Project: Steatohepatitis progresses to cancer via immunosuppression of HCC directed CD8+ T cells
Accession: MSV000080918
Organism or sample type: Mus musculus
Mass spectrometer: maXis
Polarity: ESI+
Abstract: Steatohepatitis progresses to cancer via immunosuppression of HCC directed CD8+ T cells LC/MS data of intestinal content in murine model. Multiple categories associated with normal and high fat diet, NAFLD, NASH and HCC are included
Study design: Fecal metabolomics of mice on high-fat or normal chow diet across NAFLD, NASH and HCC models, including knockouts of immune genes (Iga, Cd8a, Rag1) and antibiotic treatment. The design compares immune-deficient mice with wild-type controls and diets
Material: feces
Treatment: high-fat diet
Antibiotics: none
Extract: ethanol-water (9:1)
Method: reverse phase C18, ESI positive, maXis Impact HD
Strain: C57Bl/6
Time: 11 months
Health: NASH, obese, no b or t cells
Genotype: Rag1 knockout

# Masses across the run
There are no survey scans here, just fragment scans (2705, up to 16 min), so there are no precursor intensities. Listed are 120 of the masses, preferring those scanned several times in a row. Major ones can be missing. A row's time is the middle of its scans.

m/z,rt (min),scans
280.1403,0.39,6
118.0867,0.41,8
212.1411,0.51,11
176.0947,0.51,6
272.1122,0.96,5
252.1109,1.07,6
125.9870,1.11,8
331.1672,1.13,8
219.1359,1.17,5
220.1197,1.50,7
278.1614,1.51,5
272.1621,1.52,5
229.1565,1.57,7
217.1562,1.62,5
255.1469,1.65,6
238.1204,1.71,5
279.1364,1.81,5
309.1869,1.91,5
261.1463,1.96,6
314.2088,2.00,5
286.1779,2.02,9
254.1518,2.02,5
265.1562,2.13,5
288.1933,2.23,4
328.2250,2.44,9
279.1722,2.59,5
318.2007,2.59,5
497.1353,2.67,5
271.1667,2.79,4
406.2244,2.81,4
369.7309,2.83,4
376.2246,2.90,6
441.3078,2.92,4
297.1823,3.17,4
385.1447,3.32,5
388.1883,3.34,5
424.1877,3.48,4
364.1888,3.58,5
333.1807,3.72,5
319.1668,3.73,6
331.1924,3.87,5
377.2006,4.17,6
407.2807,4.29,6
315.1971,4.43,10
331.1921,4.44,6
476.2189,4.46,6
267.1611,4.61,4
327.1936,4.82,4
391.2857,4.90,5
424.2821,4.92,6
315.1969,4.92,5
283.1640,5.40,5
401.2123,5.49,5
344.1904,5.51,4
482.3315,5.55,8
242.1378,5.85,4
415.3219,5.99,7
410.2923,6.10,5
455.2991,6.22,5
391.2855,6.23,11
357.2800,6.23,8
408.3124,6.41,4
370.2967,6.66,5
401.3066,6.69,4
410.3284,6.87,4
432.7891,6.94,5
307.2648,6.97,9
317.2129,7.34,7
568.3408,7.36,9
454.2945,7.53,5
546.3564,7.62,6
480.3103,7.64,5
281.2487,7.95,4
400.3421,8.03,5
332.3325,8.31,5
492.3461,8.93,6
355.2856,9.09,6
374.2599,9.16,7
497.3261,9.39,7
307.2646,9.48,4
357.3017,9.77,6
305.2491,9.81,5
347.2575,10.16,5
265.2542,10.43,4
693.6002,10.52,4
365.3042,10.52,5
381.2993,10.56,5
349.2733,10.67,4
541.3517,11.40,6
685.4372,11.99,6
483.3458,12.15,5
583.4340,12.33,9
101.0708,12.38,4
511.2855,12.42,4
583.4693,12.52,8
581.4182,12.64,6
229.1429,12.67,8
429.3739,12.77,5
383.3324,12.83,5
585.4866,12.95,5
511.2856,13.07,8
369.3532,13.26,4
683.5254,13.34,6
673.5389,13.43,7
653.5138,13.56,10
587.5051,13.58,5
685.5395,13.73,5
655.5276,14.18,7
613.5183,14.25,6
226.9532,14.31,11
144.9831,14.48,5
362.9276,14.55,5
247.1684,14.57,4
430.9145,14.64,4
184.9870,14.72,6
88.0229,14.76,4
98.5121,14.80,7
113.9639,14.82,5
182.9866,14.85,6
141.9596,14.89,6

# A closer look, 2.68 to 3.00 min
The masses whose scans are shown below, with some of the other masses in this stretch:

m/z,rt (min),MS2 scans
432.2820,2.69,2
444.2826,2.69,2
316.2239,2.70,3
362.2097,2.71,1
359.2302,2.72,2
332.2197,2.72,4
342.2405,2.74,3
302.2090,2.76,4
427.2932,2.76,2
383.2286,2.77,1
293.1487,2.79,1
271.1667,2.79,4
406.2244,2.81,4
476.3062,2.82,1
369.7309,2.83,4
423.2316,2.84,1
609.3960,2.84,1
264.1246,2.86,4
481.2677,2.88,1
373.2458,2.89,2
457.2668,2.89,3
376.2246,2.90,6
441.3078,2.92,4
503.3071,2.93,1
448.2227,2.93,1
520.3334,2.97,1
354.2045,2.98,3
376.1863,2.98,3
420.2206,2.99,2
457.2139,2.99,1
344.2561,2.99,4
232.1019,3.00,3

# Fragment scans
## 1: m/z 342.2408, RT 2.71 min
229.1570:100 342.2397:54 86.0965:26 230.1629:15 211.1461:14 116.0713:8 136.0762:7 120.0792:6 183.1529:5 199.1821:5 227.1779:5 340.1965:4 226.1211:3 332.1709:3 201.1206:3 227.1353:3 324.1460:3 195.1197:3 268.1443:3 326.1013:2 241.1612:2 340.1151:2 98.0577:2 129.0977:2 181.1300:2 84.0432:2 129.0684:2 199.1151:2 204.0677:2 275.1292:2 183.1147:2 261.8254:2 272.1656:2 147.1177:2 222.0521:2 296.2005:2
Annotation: [M+H]+ of C17H31N3O4: diprotin A, CCC(C)C(N)C(=O)N1CCCC1C(=O)NC(C(=O)O)C(C)CC, or an isomer much like it. Likely class: Carboxylic acids and derivatives.
Possible structures for C17H31N3O4 [M+H]+ (probability):
- diprotin A, CCC(C)C(N)C(=O)N1CCCC1C(=O)NC(C(=O)O)C(C)CC: 31%
- Leu-Pro-Ile, CCC(C)C(NC(=O)C1CCCN1C(=O)C(N)CC(C)C)C(=O)O: 6%
- Ile-Pro-Leu, CCC(C)C(N)C(=O)N1CCCC1C(=O)NC(CC(C)C)C(=O)O: 4%
- Leu-Pro-Leu, CC(C)CC(N)C(=O)N1CCCC1C(=O)NC(CC(C)C)C(=O)O: 3%
- none of these: 56%
Fragment ions:
- 86.0965 = C5H12N+
- 116.0713 = C5H10NO2+
- 136.0762 = C8H10NO+
- 199.1821 = C11H23N2O+
- 211.1461 = C11H19N2O2+
- 227.1779 = C12H23N2O2+
- 229.1570 = C11H21N2O3+
- 342.2397 = precursor

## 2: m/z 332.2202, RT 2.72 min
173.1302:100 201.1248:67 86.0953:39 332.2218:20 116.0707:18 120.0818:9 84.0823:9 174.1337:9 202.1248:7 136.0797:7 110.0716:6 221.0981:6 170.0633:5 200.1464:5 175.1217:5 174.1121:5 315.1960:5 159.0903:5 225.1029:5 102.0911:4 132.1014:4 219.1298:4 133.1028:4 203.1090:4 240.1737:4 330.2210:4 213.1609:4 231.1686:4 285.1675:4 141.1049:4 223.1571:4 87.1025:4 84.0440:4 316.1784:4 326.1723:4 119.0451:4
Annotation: Ion C15H30N3O5+, likely [M+H]+ of C15H29N3O5; structure open. Likely class: Carboxylic acids and derivatives.
Possible structures for C15H29N3O5 [M+H]+ (probability):
- Ser-Leu-Leu, CC(C)CC(NC(=O)C(CC(C)C)NC(=O)C(N)CO)C(=O)O: 23%
- Ser-Leu-Ile, CCC(C)C(NC(=O)C(CC(C)C)NC(=O)C(N)CO)C(=O)O: 9%
- Ser-Ile-Leu, CCC(C)C(NC(=O)C(N)CO)C(=O)NC(CC(C)C)C(=O)O: 7%
- Ser-Ile-Ile, CCC(C)C(NC(=O)C(NC(=O)C(N)CO)C(C)CC)C(=O)O: 5%
- none of these: 56%
Fragment ions:
- 102.0911 = C5H12NO+
- 110.0716 = C5H8N3+
- 116.0707 = C5H10NO2+
- 120.0818 = C8H10N+
- 133.1028 = C10H13+
- 173.1302 = C8H17N2O2+
- 201.1248 = C9H17N2O3+
- 202.1248 = C13H16NO+
- 203.1090 = C13H15O2+
- 213.1609 = C11H21N2O2+
- 332.2218 = precursor

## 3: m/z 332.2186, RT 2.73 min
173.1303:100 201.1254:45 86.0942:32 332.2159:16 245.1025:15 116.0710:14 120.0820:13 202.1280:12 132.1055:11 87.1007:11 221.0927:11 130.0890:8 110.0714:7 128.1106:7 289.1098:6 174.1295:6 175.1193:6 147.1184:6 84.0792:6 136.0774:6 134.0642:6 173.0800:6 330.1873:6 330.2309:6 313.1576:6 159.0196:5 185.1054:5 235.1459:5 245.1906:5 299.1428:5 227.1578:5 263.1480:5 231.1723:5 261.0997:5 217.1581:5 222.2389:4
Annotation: Ion C15H30N3O5+, likely [M+H]+ of C15H29N3O5; structure open. Likely class: Carboxylic acids and derivatives.
Possible structures for C15H29N3O5 [M+H]+ (probability):
- Ser-Leu-Leu, CC(C)CC(NC(=O)C(CC(C)C)NC(=O)C(N)CO)C(=O)O: 23%
- Ser-Leu-Ile, CCC(C)C(NC(=O)C(CC(C)C)NC(=O)C(N)CO)C(=O)O: 9%
- Ser-Ile-Leu, CCC(C)C(NC(=O)C(N)CO)C(=O)NC(CC(C)C)C(=O)O: 7%
- Ser-Ile-Ile, CCC(C)C(NC(=O)C(NC(=O)C(N)CO)C(C)CC)C(=O)O: 5%
- none of these: 56%
Fragment ions:
- 110.0714 = C5H8N3+
- 116.0710 = C5H10NO2+
- 120.0820 = C8H10N+
- 136.0774 = C8H10NO+
- 147.1184 = C11H15+
- 173.1303 = C8H17N2O2+
- 174.1295 = C12H16N+
- 201.1254 = C9H17N2O3+
- 231.1723 = C11H23N2O3+
- 235.1459 = C13H19N2O2+
- 332.2159 = precursor

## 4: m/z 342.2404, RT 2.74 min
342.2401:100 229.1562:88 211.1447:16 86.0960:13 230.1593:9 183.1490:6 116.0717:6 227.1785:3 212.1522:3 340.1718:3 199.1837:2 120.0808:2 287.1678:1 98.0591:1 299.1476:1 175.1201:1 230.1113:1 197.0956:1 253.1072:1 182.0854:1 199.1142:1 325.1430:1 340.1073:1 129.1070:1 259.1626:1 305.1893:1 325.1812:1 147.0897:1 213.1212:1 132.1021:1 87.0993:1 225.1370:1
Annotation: [M+H]+ of C17H31N3O4: diprotin A, CCC(C)C(N)C(=O)N1CCCC1C(=O)NC(C(=O)O)C(C)CC, or an isomer much like it. Likely class: Carboxylic acids and derivatives.
Possible structures for C17H31N3O4 [M+H]+ (probability):
- diprotin A, CCC(C)C(N)C(=O)N1CCCC1C(=O)NC(C(=O)O)C(C)CC: 32%
- Leu-Pro-Ile, CCC(C)C(NC(=O)C1CCCN1C(=O)C(N)CC(C)C)C(=O)O: 6%
- Ile-Pro-Leu, CCC(C)C(N)C(=O)N1CCCC1C(=O)NC(CC(C)C)C(=O)O: 4%
- Leu-Pro-Leu, CC(C)CC(N)C(=O)N1CCCC1C(=O)NC(CC(C)C)C(=O)O: 3%
- none of these: 55%
Fragment ions:
- 86.0960 = C5H12N+
- 116.0717 = C5H10NO2+
- 211.1447 = C11H19N2O2+
- 229.1562 = C11H21N2O3+
- 342.2401 = precursor

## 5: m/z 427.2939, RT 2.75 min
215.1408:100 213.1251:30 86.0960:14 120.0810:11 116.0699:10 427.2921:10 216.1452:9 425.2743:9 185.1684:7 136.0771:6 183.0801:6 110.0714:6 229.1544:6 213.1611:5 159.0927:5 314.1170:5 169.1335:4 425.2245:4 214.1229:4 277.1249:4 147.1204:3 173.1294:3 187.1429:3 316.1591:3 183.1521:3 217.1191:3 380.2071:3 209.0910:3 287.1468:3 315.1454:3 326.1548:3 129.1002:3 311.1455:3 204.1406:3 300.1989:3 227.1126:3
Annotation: Ion C21H39N4O5+, likely [M+H]+ of C21H38N4O5; structure open. Likely class: Polypeptides.
Possible structures for C21H38N4O5 [M+H]+ (probability):
- CC(C)CC(NC(=O)C(N)C(C)C)C(=O)N1CCCC1C(=O)NC(C(=O)O)C(C)C: 8%
- CCC(C)C(NC(=O)C(N)C(C)C)C(=O)N1CCCC1C(=O)NC(C(=O)O)C(C)C (in silico): 5%
- CC(C)CC(N)C(=O)NC(C(=O)N1CCCC1C(=O)NC(C(=O)O)C(C)C)C(C)C (in silico): 4%
- CCC(C)C(N)C(=O)NC(C(=O)N1CCCC1C(=O)NC(C(=O)O)C(C)C)C(C)C (in silico): 3%
- none of these: 80%
Fragment ions:
- 86.0960 = C5H12N+
- 110.0714 = C5H8N3+
- 120.0810 = C8H10N+
- 136.0771 = C8H10NO+
- 159.0927 = C10H11N2+
- 169.1335 = C9H17N2O+
- 213.1251 = C10H17N2O3+
- 213.1611 = C11H21N2O2+
- 215.1408 = C10H19N2O3+
- 427.2921 = precursor

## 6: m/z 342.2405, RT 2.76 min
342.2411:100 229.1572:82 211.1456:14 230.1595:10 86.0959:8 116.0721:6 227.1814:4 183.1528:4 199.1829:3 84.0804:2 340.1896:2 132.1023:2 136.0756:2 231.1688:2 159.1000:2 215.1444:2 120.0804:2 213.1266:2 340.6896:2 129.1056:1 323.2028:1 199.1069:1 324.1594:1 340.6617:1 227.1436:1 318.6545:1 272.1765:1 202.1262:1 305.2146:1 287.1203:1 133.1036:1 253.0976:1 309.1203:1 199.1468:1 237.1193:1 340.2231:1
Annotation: [M+H]+ of C17H31N3O4: diprotin A, CCC(C)C(N)C(=O)N1CCCC1C(=O)NC(C(=O)O)C(C)CC, or an isomer much like it. Likely class: Carboxylic acids and derivatives.
Possible structures for C17H31N3O4 [M+H]+ (probability):
- diprotin A, CCC(C)C(N)C(=O)N1CCCC1C(=O)NC(C(=O)O)C(C)CC: 32%
- Leu-Pro-Ile, CCC(C)C(NC(=O)C1CCCN1C(=O)C(N)CC(C)C)C(=O)O: 6%
- Ile-Pro-Leu, CCC(C)C(N)C(=O)N1CCCC1C(=O)NC(CC(C)C)C(=O)O: 4%
- Leu-Pro-Leu, CC(C)CC(N)C(=O)N1CCCC1C(=O)NC(CC(C)C)C(=O)O: 3%
- none of these: 55%
Fragment ions:
- 86.0959 = C5H12N+
- 116.0721 = C5H10NO2+
- 211.1456 = C11H19N2O2+
- 229.1572 = C11H21N2O3+
- 342.2411 = precursor

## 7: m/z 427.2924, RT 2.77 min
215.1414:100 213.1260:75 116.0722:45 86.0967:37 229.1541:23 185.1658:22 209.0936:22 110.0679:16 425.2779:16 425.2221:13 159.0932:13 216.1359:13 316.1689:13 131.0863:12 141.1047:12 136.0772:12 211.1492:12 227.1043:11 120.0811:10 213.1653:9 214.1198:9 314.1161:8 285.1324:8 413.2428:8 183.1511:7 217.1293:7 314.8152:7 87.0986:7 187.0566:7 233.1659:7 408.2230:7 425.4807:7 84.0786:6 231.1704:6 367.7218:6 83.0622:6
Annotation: Ion C21H39N4O5+, likely [M+H]+ of C21H38N4O5; structure open. This scan alone may not settle the call.
Fragment ions:
- 86.0967 = C5H12N+
- 116.0722 = C5H10NO2+
- 120.0811 = C8H10N+
- 131.0863 = C10H11+
- 136.0772 = C8H10NO+
- 159.0932 = C10H11N2+
- 183.1511 = C10H19N2O+
- 185.1658 = C10H21N2O+
- 209.0936 = C10H13N2O3+
- 211.1492 = C16H19+
- 213.1260 = C13H15N3+•
- 213.1653 = C16H21+
- 214.1198 = C9H16N3O3+
- 215.1414 = C10H19N2O3+
- 216.1359 = C9H18N3O3+
- 227.1043 = C10H15N2O4+
- 231.1704 = C11H23N2O3+
- 233.1659 = C14H21N2O+

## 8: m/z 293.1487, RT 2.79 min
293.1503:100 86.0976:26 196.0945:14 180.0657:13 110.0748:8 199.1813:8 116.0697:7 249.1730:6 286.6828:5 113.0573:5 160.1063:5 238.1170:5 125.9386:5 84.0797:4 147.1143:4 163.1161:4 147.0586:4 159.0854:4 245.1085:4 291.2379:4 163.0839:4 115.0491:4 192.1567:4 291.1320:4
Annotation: Tentative composition C13H22N2NaO4+. Another ion of the same compound would help confirm this.

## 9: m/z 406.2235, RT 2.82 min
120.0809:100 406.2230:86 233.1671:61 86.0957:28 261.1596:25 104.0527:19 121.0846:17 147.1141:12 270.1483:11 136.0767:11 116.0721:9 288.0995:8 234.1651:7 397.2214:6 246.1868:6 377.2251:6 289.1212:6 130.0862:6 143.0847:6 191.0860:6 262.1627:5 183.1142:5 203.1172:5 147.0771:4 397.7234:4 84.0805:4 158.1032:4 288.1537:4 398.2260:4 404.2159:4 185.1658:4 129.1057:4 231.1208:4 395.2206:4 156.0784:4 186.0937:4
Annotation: By mass alone: 136.0767 C8H10NO+, 120.0809 C8H10N+, 116.0721 C5H10NO2+. No confident formula. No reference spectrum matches.

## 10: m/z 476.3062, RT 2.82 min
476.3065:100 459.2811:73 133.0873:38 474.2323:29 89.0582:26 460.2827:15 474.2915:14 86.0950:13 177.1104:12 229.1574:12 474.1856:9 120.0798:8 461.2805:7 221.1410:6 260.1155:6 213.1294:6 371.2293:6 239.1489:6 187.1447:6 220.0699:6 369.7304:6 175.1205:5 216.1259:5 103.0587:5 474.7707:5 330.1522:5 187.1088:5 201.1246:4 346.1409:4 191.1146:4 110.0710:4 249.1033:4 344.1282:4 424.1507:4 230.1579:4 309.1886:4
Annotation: [M+NH4]+ of C20H42O11, probably decaethylene glycol, OCCOCCOCCOCCOCCOCCOCCOCCOCCOCCO.

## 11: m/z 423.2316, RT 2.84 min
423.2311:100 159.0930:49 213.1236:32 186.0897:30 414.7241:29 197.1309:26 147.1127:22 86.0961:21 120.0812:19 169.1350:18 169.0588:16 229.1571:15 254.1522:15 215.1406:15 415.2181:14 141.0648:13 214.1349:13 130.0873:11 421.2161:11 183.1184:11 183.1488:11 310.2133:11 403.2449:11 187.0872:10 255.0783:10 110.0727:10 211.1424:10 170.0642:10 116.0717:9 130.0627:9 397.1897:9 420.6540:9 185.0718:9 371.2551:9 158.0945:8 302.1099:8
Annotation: By mass alone: 169.1350 C9H17N2O+, 147.1127 C6H15N2O2+, 130.0873 C6H12NO2+, 120.0812 C8H10N+, 116.0717 C5H10NO2+, 86.0961 C5H12N+. No confident formula. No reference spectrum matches.

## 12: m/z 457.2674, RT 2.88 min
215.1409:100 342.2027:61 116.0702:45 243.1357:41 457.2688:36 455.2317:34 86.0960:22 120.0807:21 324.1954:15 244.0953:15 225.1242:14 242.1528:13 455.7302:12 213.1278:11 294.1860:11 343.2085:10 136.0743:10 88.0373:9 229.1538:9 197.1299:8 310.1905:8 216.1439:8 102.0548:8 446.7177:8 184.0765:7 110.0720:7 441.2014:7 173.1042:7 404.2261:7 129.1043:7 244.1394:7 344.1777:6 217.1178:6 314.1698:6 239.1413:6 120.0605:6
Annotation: Ion C21H37N4O7+, likely [M+H]+ of C21H36N4O7; structure open. Likely class: Carboxylic acids and derivatives.
Possible structures for C21H36N4O7 [M+H]+ (probability):
- CC(C)CC(NC(=O)C(N)CCC(=O)O)C(=O)NC(C(=O)N1CCCC1C(=O)O)C(C)C (in silico): 7%
- CCC(C)C(NC(=O)C(N)CCC(=O)O)C(=O)NC(C(=O)N1CCCC1C(=O)O)C(C)C (in silico): 6%
- none of these: 87%
Fragment ions:
- 86.0960 = C5H12N+
- 102.0548 = C4H8NO2+
- 110.0720 = C5H8N3+
- 120.0807 = C8H10N+
- 173.1042 = C6H13N4O2+
- 184.0765 = C12H10NO+
- 197.1299 = C10H17N2O2+
- 213.1278 = C15H17O+
- 215.1409 = C10H19N2O3+
- 225.1242 = C11H17N2O3+
- 239.1413 = C12H19N2O3+
- 243.1357 = C11H19N2O4+
- 294.1860 = C20H24NO+
- 342.2027 = C16H28N3O5+
- 457.2688 = precursor

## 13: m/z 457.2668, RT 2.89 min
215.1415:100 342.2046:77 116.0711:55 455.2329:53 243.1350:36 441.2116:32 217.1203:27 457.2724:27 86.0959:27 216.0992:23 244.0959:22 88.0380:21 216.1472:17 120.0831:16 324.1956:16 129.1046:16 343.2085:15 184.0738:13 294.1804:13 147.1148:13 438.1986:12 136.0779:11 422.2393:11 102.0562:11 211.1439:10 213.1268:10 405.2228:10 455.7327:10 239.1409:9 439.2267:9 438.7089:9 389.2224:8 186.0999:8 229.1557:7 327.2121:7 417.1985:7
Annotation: Ion C21H37N4O7+, likely [M+H]+ of C21H36N4O7; structure open.
Fragment ions:
- 86.0959 = C5H12N+
- 102.0562 = C4H8NO2+
- 116.0711 = C5H10NO2+
- 211.1439 = C11H19N2O2+
- 215.1415 = C10H19N2O3+
- 216.0992 = C8H14N3O4+
- 217.1203 = C9H17N2O4+
- 229.1557 = C11H21N2O3+
- 239.1409 = C12H19N2O3+
- 243.1350 = C11H19N2O4+
- 342.2046 = C16H28N3O5+
- 389.2224 = C20H29N4O4+
- 457.2724 = precursor

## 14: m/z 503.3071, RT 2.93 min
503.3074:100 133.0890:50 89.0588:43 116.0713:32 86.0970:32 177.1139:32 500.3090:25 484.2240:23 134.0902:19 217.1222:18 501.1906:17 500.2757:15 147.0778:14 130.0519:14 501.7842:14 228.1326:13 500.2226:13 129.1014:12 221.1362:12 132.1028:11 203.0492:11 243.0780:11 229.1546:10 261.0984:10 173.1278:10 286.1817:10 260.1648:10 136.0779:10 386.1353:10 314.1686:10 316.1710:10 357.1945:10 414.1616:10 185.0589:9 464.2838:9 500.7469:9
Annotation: By mass alone: 116.0713 C5H10NO2+, 86.0970 C5H12N+. No confident formula. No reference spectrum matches.

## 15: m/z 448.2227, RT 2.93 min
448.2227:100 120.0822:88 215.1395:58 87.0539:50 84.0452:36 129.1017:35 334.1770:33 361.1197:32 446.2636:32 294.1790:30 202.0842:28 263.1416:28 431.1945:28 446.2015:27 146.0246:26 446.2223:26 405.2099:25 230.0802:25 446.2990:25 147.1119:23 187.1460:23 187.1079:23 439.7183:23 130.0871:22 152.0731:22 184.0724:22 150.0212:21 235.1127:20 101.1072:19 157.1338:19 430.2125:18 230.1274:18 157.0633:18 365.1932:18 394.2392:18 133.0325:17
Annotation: Precursor loses H2O to 430.2125. By mass alone: 120.0822 C8H10N+, 101.1072 C5H13N2+, 84.0452 C4H6NO+. No confident formula. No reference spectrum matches.

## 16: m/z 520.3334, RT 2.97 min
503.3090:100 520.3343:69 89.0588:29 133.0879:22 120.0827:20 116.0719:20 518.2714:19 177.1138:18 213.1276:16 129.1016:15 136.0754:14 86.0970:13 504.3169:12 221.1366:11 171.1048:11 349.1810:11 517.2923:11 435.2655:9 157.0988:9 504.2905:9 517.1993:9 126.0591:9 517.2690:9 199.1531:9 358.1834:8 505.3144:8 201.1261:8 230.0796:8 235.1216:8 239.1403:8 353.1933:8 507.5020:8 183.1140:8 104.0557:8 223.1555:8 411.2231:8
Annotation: [M+NH4]+ of C22H46O12; best candidate, uncertain: undecaethylene glycol, OCCOCCOCCOCCOCCOCCOCCOCCOCCOCCOCCO. This scan alone may not settle the call.
Possible structures for C22H46O12 [M+NH4]+ (probability):
- undecaethylene glycol, OCCOCCOCCOCCOCCOCCOCCOCCOCCOCCOCCO: 69%
- none of these: 31%
Fragment ions:
- 171.1048 = C12H13N+•
- 177.1138 = C8H17O4+
- 213.1276 = C15H17O+
- 223.1555 = C10H23O5+
- 503.3090 = C22H47O12+ (NH3 lost)
- 520.3343 = precursor

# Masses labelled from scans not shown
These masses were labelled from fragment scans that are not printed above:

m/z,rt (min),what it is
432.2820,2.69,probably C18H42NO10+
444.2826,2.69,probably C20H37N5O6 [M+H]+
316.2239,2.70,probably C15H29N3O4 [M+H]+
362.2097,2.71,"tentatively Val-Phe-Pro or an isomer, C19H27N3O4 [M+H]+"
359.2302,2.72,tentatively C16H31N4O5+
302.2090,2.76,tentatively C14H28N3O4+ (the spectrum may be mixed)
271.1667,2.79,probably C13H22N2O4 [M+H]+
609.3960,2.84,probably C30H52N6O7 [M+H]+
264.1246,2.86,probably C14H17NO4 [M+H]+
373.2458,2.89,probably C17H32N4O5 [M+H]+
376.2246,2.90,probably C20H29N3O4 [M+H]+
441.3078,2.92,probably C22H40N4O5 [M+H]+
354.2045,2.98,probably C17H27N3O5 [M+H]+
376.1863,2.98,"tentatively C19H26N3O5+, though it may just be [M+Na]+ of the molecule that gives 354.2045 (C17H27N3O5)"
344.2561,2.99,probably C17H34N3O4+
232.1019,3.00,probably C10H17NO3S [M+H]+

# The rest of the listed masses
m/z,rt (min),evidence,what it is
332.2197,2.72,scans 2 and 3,probably C15H29N3O5 [M+H]+
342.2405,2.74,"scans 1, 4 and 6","diprotin A or an isomer, C17H31N3O4 [M+H]+"
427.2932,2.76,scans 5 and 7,probably C21H38N4O5 [M+H]+
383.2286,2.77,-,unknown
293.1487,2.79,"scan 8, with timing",probably [M+Na]+ of the molecule that gives 271.1667 (C13H22N2O4)
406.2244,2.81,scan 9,unknown
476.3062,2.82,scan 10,"likely decaethylene glycol, C20H42O11 [M+NH4]+, usually a lab contaminant"
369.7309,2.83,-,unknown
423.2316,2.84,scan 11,unknown
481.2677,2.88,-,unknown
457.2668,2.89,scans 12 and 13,probably C21H36N4O7 [M+H]+
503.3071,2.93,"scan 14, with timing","probably [M+H]+ of the molecule that gives 520.3334 (tentatively undecaethylene glycol), usually a lab contaminant"
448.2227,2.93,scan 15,unknown
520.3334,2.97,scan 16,"tentatively undecaethylene glycol, C22H46O12 [M+NH4]+, usually a lab contaminant"
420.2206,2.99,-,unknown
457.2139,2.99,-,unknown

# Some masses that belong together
- At 2.79 min, 2 masses probably come from one molecule, C13H22N2O4: 271.1667 [M+H]+ and 293.1487 [M+Na]+.
- At 2.97 min, 2 masses probably come from one molecule, tentatively undecaethylene glycol (C22H46O12), usually a lab contaminant: 520.3334 [M+NH4]+ and 503.3071 [M+H]+.